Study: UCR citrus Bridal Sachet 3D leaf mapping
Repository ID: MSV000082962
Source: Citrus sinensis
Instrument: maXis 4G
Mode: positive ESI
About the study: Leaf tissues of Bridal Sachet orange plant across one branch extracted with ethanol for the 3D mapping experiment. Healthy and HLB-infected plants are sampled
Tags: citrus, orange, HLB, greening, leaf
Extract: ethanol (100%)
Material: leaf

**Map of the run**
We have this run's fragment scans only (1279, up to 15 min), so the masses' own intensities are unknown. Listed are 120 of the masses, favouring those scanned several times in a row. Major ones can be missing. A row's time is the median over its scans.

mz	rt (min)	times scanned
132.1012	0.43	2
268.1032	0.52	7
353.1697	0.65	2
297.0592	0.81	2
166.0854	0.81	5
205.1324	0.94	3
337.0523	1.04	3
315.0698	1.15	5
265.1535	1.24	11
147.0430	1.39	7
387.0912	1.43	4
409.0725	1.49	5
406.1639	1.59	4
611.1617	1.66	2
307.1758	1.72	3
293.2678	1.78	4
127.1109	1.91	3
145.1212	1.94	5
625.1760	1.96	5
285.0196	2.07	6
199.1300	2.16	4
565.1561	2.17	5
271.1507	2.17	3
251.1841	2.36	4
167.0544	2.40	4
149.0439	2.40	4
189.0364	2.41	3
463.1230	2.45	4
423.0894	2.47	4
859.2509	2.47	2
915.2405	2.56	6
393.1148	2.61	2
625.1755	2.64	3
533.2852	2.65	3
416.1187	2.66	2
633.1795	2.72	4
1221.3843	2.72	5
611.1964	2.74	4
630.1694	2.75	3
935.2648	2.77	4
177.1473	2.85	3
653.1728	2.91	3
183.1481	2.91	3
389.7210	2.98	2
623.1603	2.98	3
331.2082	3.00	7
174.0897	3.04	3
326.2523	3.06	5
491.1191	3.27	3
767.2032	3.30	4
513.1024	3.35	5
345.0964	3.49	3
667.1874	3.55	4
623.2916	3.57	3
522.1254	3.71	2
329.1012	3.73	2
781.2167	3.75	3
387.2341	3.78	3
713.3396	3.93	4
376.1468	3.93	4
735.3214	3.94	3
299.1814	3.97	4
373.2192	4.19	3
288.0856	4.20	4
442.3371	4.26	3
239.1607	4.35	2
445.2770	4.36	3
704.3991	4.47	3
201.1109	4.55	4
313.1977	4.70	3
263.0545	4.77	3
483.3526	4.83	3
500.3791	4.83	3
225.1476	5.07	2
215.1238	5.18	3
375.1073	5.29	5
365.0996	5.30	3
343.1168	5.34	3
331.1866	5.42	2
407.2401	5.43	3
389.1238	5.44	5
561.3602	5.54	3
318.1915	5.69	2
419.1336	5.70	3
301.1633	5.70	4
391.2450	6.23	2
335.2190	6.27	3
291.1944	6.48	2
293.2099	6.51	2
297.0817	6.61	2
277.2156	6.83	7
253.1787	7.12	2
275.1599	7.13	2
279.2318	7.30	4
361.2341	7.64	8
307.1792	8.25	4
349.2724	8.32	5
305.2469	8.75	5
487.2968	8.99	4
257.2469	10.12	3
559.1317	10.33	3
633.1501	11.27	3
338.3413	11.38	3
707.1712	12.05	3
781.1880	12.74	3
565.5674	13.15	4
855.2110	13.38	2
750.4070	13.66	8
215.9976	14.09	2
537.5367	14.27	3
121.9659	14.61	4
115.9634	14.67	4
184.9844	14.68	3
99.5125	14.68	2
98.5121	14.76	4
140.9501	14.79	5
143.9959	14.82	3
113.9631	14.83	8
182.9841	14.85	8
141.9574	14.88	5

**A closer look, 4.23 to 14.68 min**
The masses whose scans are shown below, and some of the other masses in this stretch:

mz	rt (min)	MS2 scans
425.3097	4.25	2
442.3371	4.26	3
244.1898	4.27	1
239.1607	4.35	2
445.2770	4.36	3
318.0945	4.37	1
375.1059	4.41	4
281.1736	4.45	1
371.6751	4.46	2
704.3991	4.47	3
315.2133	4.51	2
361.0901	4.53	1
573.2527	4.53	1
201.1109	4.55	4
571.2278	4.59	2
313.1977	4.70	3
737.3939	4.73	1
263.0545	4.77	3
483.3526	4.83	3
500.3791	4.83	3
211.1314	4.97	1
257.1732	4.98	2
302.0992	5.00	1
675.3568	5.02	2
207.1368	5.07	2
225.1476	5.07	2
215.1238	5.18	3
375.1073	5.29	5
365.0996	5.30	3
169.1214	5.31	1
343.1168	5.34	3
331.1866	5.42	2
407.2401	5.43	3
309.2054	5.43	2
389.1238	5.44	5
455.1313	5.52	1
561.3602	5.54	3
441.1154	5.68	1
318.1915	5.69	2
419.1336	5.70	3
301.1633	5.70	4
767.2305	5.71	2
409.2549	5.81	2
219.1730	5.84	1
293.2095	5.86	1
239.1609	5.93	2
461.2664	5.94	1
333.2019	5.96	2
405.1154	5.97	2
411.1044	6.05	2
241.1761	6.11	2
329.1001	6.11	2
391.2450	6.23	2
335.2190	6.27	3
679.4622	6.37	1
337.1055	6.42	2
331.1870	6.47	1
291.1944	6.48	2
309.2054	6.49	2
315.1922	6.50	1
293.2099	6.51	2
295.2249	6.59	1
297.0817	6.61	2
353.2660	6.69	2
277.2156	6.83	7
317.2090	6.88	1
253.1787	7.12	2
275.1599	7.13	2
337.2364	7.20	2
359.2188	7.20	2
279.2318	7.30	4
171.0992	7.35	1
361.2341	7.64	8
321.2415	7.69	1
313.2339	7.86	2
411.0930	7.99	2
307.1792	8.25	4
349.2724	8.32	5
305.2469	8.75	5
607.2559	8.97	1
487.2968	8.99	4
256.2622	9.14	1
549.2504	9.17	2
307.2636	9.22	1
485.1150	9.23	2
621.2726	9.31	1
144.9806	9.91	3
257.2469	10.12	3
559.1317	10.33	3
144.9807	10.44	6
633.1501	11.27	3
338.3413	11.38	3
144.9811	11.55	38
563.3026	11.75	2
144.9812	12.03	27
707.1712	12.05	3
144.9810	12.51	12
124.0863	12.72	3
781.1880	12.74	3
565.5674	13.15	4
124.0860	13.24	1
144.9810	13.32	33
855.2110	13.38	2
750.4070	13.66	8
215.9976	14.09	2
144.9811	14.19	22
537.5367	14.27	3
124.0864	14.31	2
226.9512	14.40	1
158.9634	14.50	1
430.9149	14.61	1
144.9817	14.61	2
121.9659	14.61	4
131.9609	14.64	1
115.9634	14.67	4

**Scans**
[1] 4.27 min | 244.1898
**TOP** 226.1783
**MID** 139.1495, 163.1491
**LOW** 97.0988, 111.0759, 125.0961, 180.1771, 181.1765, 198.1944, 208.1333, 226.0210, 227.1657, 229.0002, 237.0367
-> [M+H]+ of C13H25NO3; probably N-Undecanoylglycine, CCCCCCCCCCC(=O)NCC(=O)O or a near isomer. (p = 0.77).
Peaks:
- 125.0961 C8H13O+
- 163.1491 C12H19+
- 226.1783 C13H24NO2+

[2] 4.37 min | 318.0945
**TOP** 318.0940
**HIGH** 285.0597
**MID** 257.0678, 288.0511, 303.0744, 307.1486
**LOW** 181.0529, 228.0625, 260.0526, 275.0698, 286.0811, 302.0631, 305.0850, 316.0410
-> C16H16NO6+; most likely C16H15NO6 as [M+H]+. No structure assigned. A better scan would help confirm this. (p = 0.85).
Ranked candidates for C16H15NO6 [M+H]+:
- 1,5,6-trihydroxy-2,3-dimethoxy-10-methylacridin-9-one, COc1cc2c(c(O)c1OC)c(=O)c1ccc(O)c(O)c1n2C: 8%
- 1,3,6-trihydroxy-2,5-dimethoxy-10-methylacridin-9-one, COc1c(O)cc2c(c1O)c(=O)c1ccc(O)c(OC)c1n2C: 5%
- COc1ccc2c(=O)c3c(O)cc(OC)c(O)c3n(C)c2c1O: 5%
- none of these: 82%
Peaks:
- 260.0526 C13H10NO5+
- 288.0511 C14H10NO6+
- 302.0631 C15H12NO6+
- 318.0940 C16H16NO6+ precursor

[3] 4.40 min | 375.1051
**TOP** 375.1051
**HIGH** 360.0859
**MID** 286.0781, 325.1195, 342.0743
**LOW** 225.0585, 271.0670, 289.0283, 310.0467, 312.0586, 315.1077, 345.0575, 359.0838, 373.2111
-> The ion is C19H19O8+. A better scan would help confirm this. (p = 0.92).
Ranked candidates for C19H18O8 [M+H]+:
- Diplotrin A, COc1cc(O)c(-c2oc3c(OC)c(OC)ccc3c(=O)c2OC)cc1O: 5%
- 5,3'-Dihydroxy-7,2',4',5'-tetramethoxyflavone, COc1cc(O)c2c(=O)cc(-c3cc(OC)c(OC)c(O)c3OC)oc2c1: 3%
- COc1cc(O)c2c(=O)cc(-c3cc(OC)c(O)c(OC)c3OC)oc2c1: 3%
- none of these: 89%
Peaks:
- 225.0585 C7H13O8+
- 345.0575 C17H13O8+
- 375.1051 C19H19O8+ precursor

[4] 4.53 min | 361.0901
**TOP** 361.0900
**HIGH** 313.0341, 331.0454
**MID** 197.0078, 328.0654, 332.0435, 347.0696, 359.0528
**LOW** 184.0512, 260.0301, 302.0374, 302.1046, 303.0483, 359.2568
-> C18H17O8+; most likely C18H16O8 as [M+H]+. No structure assigned. (p = 0.90).
Peaks:
- 197.0078 C8H5O6+
- 303.0483 C15H11O7+
- 313.0341 C16H9O7+
- 331.0454 C16H11O8+
- 361.0900 C18H17O8+ precursor

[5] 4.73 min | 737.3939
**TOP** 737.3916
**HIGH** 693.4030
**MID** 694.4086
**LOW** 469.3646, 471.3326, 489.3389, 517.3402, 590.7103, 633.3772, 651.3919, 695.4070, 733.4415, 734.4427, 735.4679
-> Best ion formula, uncertain: C43H53N4O7+. A better scan would help confirm this. (p = 0.81).
Peaks:
- 651.3919 C40H51N4O4+
- 693.4030 C42H53N4O5+

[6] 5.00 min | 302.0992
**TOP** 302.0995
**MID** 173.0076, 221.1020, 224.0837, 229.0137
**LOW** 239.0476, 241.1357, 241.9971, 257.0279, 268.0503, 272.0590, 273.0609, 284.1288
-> Best ion formula, uncertain: C16H16NO5+. A better scan would help confirm this.

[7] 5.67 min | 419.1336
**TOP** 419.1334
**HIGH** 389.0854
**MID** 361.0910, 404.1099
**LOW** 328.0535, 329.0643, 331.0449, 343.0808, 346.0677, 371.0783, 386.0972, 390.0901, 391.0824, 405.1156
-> [M+H]+ of C21H22O9; a weak lead is 7-Hydroxy-3,3',4',5,6,8-hexamethoxyflavone, COc1ccc(-c2oc3c(OC)c(O)c(OC)c(OC)c3c(=O)c2OC)cc1OC or something close to it. (p = 0.53). Likely class: Flavonoids.
Peaks:
- 329.0643 C17H13O7+
- 331.0449 C16H11O8+
- 343.0808 C18H15O7+
- 361.0910 C18H17O8+
- 371.0783 C19H15O8+
- 389.0854 C19H17O9+
- 419.1334 C21H23O9+ precursor

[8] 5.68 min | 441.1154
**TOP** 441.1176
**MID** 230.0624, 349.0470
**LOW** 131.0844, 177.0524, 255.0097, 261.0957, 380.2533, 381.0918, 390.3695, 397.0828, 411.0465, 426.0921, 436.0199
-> Appears at about the same time as scan 7, and the two masses fit one molecule, C21H22O9, as [M+H]+ there and [M+Na]+ here. The ion is then C21H22NaO9+.

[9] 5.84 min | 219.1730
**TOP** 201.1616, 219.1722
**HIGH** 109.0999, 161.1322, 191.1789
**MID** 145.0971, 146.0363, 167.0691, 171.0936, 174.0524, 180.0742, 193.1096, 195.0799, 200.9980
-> Best ion formula, uncertain: C15H23O+. Some main peaks are unassigned, so the spectrum may be mixed.

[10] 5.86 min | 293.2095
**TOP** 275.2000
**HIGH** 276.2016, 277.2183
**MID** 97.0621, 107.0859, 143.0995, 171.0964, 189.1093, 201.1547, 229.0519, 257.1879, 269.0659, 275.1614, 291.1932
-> The ion is C18H29O3+. A better scan would help confirm this.

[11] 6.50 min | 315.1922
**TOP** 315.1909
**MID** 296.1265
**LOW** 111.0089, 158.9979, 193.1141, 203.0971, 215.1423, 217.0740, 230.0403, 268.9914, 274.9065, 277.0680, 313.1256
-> The ion is C18H28NaO3+. Another ion of the same compound would help confirm this.

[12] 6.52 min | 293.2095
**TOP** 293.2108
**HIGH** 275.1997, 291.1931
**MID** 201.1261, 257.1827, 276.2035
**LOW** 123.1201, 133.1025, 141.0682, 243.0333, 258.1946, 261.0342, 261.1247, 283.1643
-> The ion is C18H29O3+. A better scan would help confirm this.

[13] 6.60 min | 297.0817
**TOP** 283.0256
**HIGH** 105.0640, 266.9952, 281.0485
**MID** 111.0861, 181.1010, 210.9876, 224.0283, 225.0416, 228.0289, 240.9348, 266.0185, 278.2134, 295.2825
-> No annotation.

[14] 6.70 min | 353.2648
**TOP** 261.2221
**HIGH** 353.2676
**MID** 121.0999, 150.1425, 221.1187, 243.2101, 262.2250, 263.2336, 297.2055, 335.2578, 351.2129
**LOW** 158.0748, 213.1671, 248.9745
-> Best ion formula, uncertain: C21H37O4+. A better scan would help confirm this. (p = 0.81).
Peaks:
- 121.0999 C9H13+
- 243.2101 C18H27+
- 261.2221 C18H29O+
- 263.2336 C18H31O+
- 297.2055 C17H29O4+
- 335.2578 C21H35O3+
- 353.2676 C21H37O4+ precursor

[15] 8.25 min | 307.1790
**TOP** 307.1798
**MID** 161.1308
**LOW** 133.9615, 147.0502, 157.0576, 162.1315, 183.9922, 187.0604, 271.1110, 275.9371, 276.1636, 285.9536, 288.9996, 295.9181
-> Best ion formula, uncertain: C20H23N2O+.

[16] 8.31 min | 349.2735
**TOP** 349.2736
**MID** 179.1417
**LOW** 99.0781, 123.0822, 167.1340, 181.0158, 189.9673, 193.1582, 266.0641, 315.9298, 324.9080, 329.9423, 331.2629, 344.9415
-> Best ion formula, uncertain: C22H37O3+. (p = 0.84).
Ranked candidates for C22H36O3 [M+H]+:
- CCCC=Cc1oc(CCCCCCCCCCC(=O)O)c(C)c1C: 7%
- 12,15-Epoxy-13,14-dimethyleicosa-10,12,14-trienoic acid, CCCCCc1oc(C=CCCCCCCCCC(=O)O)c(C)c1C: 6%
- C=CC(=O)CCC1(C)C(C)CCC(C)(C)C1(C)CCOC(=O)C(=C)C: 4%
- none of these: 83%
Peaks:
- 179.1417 C12H19O+
- 193.1582 C13H21O+
- 331.2629 C22H35O2+
- 349.2736 C22H37O3+ precursor

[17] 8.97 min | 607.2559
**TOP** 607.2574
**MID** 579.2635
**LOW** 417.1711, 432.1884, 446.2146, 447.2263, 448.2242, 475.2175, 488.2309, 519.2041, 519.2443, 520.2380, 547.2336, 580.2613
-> Best ion formula, uncertain: C35H35N4O6+. A better scan would help confirm this. (p = 0.79).
Peaks:
- 432.1884 C25H26N3O4+
- 475.2175 C28H31N2O5+
- 488.2309 C32H30N3O2+
- 519.2041 C31H27N4O4+
- 547.2336 C33H31N4O4+
- 579.2635 C34H35N4O5+
- 607.2574 C35H35N4O6+ precursor

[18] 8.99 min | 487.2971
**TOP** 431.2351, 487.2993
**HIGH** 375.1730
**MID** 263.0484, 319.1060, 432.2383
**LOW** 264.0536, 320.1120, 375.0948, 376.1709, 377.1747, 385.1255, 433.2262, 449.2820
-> Tentatively CC(C)(C)c1cc2c(c(C(C)(C)C)c1)OP(=O)(O)Oc1c(cc(C(C)(C)C)cc1C(C)(C)C)C2 (C29H43O4P, [M+H]+). (p = 0.54). Likely class: Organic phosphoric acids and derivatives.
Ranked candidates for C29H43O4P [M+H]+:
- CC(C)(C)c1cc2c(c(C(C)(C)C)c1)OP(=O)(O)Oc1c(cc(C(C)(C)C)cc1C(C)(C)C)C2: 54%
- COP1(=O)Oc2c(cc(C(C)(C)C)cc2C(C)(C)C)-c2cc(C(C)(C)C)cc(C(C)(C)C)c2O1: 3%
- CC(C)(C)c1cc(C(C)(C)C)c2cc1Cc1cc(c(C(C)(C)C)cc1C(C)(C)C)OP(=O)(O)O2: 3%
- none of these: 40%
Peaks:
- 319.1060 C17H20O4P+
- 375.1730 C21H28O4P+
- 431.2351 C25H36O4P+
- 449.2820 C26H42O4P+

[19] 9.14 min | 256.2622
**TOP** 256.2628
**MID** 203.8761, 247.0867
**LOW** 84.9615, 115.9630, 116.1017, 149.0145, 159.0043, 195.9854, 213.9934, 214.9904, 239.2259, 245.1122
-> Best ion formula, uncertain: C16H34NO+. A better scan would help confirm this.

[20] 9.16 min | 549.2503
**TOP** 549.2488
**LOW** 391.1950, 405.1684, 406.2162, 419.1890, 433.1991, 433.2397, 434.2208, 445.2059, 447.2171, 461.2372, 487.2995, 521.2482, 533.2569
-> No annotation.

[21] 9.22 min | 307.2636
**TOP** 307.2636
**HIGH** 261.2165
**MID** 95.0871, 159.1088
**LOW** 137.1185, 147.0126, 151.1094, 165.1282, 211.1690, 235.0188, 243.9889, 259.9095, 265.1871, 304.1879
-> Best ion formula, uncertain: C20H35O2+.

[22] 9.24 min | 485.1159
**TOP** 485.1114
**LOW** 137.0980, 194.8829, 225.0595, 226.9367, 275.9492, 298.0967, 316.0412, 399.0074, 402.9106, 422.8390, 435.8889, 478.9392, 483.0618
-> Best ion formula, uncertain: C23H21F3N2NaO3S+. Another ion of the same compound would help confirm this.

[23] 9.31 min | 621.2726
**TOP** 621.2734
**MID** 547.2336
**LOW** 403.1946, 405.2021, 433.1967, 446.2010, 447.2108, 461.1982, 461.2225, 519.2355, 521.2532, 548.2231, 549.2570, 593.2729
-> Neutral losses: CO to 593.2729.

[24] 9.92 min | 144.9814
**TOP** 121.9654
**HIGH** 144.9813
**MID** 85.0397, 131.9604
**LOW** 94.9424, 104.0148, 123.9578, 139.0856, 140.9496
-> Likely inorganic or metal-containing ion. (p = 0.80)

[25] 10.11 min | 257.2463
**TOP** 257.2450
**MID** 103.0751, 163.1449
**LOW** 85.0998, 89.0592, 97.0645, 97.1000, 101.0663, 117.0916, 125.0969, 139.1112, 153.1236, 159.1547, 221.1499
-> C16H33O2+; most likely C16H32O2 as [M+H]+. No structure assigned.

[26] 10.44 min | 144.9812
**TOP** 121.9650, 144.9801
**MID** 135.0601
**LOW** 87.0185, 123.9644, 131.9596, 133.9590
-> Likely inorganic or metal-containing ion. (p = 0.80)

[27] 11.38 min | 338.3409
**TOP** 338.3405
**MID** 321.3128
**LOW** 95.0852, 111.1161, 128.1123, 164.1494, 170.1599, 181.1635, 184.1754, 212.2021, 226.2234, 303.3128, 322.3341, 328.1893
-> Best ion formula, uncertain: C22H44NO+.

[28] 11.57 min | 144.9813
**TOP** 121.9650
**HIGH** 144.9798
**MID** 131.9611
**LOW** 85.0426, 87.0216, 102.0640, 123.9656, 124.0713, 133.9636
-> Likely inorganic or metal-containing ion. (p = 0.80)

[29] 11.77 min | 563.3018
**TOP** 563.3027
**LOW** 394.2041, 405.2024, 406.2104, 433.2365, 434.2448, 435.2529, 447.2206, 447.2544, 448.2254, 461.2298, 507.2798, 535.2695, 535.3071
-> Neutral losses: CO to 535.3071, C2H4 to 535.2695.

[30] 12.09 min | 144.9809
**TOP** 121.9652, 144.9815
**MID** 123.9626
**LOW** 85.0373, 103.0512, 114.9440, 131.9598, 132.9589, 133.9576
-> Likely inorganic or metal-containing ion. (p = 0.80)

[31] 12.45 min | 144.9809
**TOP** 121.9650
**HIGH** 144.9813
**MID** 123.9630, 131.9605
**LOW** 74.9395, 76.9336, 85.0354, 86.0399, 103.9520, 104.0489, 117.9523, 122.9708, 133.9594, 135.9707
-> Likely inorganic or metal-containing ion. (p = 0.80)

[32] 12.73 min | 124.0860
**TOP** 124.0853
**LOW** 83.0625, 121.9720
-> The ion is C6H10N3+. A better scan would help confirm this.

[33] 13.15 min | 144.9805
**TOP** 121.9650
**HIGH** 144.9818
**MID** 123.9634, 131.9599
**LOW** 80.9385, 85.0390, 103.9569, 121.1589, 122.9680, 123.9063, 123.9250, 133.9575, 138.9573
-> Likely inorganic or metal-containing ion. (p = 0.80)

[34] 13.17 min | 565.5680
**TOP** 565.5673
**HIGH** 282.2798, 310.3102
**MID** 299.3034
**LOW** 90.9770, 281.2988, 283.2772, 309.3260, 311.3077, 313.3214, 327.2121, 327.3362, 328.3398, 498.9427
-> [M+H]+ of C36H72N2O2; probably N-[2-(hexadecanoylamino)ethyl]octadecanamide, CCCCCCCCCCCCCCCCCC(=O)NCCNC(=O)CCCCCCCCCCCCCCC or a near isomer. (p = 0.72).
Peaks:
- 282.2798 C18H36NO+
- 299.3034 C18H39N2O+
- 309.3260 C20H41N2+
- 310.3102 C20H40NO+
- 327.3362 C20H43N2O+
- 565.5673 C36H73N2O2+ precursor

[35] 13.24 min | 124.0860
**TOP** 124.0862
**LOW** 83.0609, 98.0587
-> The ion is C6H10N3+. A better scan would help confirm this. (p = 0.98).
Peaks:
- 83.0609 C4H7N2+
- 124.0862 C6H10N3+ precursor

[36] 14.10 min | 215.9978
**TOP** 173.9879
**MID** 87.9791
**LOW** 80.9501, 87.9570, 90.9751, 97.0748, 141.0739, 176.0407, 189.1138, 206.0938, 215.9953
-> Likely inorganic or metal-containing ion. A better scan would help confirm this. (p = 0.77)

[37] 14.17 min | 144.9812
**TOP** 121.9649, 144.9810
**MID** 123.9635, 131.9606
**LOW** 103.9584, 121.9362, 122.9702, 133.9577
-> Likely inorganic or metal-containing ion. (p = 0.80)

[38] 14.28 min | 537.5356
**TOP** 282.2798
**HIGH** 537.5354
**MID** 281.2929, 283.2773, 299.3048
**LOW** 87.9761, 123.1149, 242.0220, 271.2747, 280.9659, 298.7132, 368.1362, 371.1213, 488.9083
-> [M+H]+ of C34H68N2O2; a weak lead is N-[2-(hexadecanoylamino)ethyl]hexadecanamide, CCCCCCCCCCCCCCCC(=O)NCCNC(=O)CCCCCCCCCCCCCCC or something close to it. A better scan would help confirm this. (p = 0.59).
Peaks:
- 123.1149 C9H15+
- 281.2929 C18H37N2+
- 282.2798 C18H36NO+
- 299.3048 C18H39N2O+
- 537.5354 C34H69N2O2+ precursor

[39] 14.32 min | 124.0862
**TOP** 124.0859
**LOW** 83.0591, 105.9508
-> Best ion formula, uncertain: C6H10N3+. A better scan would help confirm this.

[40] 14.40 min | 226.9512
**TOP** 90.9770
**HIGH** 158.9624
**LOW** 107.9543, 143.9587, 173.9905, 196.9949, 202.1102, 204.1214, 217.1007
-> Likely salt cluster ion. (p = 0.97)

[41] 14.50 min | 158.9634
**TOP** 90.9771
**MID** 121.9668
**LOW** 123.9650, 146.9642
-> Likely salt cluster ion. A better scan would help confirm this. (p = 0.78)

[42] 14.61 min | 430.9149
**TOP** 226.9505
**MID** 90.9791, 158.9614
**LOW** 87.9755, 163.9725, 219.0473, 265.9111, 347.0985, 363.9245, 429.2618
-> Likely salt cluster ion. (p = 0.80)

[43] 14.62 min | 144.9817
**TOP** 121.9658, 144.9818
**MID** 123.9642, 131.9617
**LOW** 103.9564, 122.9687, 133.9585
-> Likely inorganic or metal-containing ion. (p = 0.80)

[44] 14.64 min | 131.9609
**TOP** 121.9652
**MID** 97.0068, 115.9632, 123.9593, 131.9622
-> Likely inorganic or metal-containing ion. A better scan would help confirm this. (p = 0.70)

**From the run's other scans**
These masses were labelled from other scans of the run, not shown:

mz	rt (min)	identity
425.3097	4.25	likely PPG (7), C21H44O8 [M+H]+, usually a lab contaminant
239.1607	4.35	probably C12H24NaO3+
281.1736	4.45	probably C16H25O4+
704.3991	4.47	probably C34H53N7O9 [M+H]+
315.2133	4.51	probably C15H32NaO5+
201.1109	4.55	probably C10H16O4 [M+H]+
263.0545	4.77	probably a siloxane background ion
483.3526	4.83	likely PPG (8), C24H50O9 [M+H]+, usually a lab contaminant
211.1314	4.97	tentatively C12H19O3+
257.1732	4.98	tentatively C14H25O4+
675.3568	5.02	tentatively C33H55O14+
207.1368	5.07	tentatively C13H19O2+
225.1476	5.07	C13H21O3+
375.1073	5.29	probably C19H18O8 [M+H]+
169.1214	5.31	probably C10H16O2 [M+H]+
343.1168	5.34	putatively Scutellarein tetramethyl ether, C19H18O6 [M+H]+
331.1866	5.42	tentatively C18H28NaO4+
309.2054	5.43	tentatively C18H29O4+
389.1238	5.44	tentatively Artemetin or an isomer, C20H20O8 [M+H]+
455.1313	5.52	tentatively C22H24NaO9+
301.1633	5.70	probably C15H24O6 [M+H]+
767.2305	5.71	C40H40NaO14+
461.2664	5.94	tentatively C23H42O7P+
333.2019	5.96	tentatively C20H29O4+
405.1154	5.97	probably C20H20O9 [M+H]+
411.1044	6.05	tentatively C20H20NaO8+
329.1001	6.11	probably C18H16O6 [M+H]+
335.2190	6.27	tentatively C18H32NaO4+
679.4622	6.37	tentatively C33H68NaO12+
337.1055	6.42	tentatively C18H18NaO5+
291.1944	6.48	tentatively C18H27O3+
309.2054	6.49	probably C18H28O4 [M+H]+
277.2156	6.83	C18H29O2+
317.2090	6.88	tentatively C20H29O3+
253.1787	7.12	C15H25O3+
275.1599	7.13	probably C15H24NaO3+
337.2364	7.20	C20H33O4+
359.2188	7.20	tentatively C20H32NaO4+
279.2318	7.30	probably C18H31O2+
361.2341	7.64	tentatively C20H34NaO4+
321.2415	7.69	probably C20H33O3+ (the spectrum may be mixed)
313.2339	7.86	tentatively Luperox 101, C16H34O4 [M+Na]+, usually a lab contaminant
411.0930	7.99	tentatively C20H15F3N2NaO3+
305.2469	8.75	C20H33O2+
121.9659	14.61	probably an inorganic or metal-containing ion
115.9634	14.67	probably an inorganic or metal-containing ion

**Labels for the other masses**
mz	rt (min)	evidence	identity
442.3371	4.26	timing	probably [M+NH4]+ of the molecule that gives 425.3097 (likely PPG (7)), usually a lab contaminant
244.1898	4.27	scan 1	likely N-Undecanoylglycine or an isomer, C13H25NO3 [M+H]+
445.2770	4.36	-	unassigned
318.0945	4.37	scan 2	probably C16H15NO6 [M+H]+
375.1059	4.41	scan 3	probably C19H19O8+
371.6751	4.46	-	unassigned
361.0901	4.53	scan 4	probably C18H16O8 [M+H]+
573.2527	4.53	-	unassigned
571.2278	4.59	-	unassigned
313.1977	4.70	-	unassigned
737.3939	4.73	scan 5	tentatively C43H53N4O7+
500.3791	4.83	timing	probably [M+NH4]+ of the molecule that gives 483.3526 (likely PPG (8)), usually a lab contaminant
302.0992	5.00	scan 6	tentatively C16H16NO5+
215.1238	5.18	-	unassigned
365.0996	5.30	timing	probably [M+Na]+ of the molecule that gives 343.1168 (putatively Scutellarein tetramethyl ether)
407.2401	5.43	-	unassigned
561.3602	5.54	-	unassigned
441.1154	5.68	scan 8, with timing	probably [M+Na]+ of the molecule that gives 419.1336 (tentatively 7-Hydroxy-3,3',4',5,6,8-hexamethoxyflavone or an isomer)
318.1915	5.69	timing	probably [M+NH4]+ of the molecule that gives 301.1633 (C15H24O6)
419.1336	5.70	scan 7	tentatively 7-Hydroxy-3,3',4',5,6,8-hexamethoxyflavone or an isomer, C21H22O9 [M+H]+
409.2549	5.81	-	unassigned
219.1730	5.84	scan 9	tentatively C15H23O+ (the spectrum may be mixed)
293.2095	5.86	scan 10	probably C18H29O3+
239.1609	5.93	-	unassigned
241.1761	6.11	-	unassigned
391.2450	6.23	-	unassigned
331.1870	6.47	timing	probably [M+Na]+ of the molecule that gives 309.2054 (C18H28O4)
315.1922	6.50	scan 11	probably C18H28NaO3+
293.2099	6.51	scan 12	probably C18H29O3+
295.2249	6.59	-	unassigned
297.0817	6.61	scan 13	unassigned
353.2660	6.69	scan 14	tentatively C21H37O4+
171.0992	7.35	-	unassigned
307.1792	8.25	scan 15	tentatively C20H23N2O+
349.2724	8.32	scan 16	tentatively C22H37O3+
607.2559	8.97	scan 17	tentatively C35H35N4O6+
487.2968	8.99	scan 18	tentatively CC(C)(C)c1cc2c(c(C(C)(C)C)c1)OP(=O)(O)Oc1c(cc(C(C)(C)C)cc1C(C)(C)C)C2, C29H43O4P [M+H]+, usually a lab contaminant
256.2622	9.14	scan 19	tentatively C16H34NO+
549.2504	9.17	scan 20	unassigned
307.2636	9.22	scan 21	tentatively C20H35O2+
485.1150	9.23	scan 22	tentatively C23H21F3N2NaO3S+
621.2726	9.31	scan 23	unassigned
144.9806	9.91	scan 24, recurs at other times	probably an inorganic or metal-containing ion (perhaps background, or a peak's tail)
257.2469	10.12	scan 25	probably C16H32O2 [M+H]+
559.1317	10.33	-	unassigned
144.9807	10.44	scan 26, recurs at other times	probably an inorganic or metal-containing ion (perhaps background, or a peak's tail)
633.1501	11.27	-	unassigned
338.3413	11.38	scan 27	tentatively C22H44NO+
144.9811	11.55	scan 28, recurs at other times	probably an inorganic or metal-containing ion (perhaps background, or a peak's tail)
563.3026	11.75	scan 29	unassigned
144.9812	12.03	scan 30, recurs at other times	probably an inorganic or metal-containing ion (perhaps background, or a peak's tail)
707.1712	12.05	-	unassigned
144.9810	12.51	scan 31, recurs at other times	probably an inorganic or metal-containing ion (perhaps background, or a peak's tail)
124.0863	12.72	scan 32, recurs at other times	probably C6H10N3+ (perhaps background, or a peak's tail)
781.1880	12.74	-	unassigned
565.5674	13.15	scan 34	likely N-[2-(hexadecanoylamino)ethyl]octadecanamide or an isomer, C36H72N2O2 [M+H]+, usually a lab contaminant
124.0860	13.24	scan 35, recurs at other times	probably C6H10N3+ (perhaps background, or a peak's tail)
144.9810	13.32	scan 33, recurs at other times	probably an inorganic or metal-containing ion (perhaps background, or a peak's tail)
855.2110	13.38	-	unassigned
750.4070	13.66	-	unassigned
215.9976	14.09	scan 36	probably an inorganic or metal-containing ion
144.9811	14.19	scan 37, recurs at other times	probably an inorganic or metal-containing ion (perhaps background, or a peak's tail)
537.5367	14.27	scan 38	tentatively N-[2-(hexadecanoylamino)ethyl]hexadecanamide or an isomer, C34H68N2O2 [M+H]+, usually a lab contaminant
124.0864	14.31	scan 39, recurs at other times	tentatively C6H10N3+ (perhaps background, or a peak's tail)
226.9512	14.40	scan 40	probably a salt cluster ion
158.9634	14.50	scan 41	probably a salt cluster ion
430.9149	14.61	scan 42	probably a salt cluster ion
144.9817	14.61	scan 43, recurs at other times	probably an inorganic or metal-containing ion (perhaps background, or a peak's tail)
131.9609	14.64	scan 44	probably an inorganic or metal-containing ion

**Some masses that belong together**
- At 4.25 min, 2 masses probably come from one molecule, likely PPG (7) (C21H44O8), usually a lab contaminant: 425.3097 [M+H]+ and 442.3371 [M+NH4]+.
- At 4.83 min, 2 masses probably come from one molecule, likely PPG (8) (C24H50O9), usually a lab contaminant: 483.3526 [M+H]+ and 500.3791 [M+NH4]+.
- At 5.34 min, 2 masses probably come from one molecule, putatively Scutellarein tetramethyl ether (C19H18O6): 343.1168 [M+H]+ and 365.0996 [M+Na]+.
- At 5.70 min, 2 masses probably come from one molecule, tentatively 7-Hydroxy-3,3',4',5,6,8-hexamethoxyflavone or an isomer (C21H22O9): 419.1336 [M+H]+ and 441.1154 [M+Na]+.
- At 5.70 min, 2 masses probably come from one molecule, C15H24O6: 301.1633 [M+H]+ and 318.1915 [M+NH4]+.
- At 6.49 min, 2 masses probably come from one molecule, C18H28O4: 309.2054 [M+H]+ and 331.1870 [M+Na]+.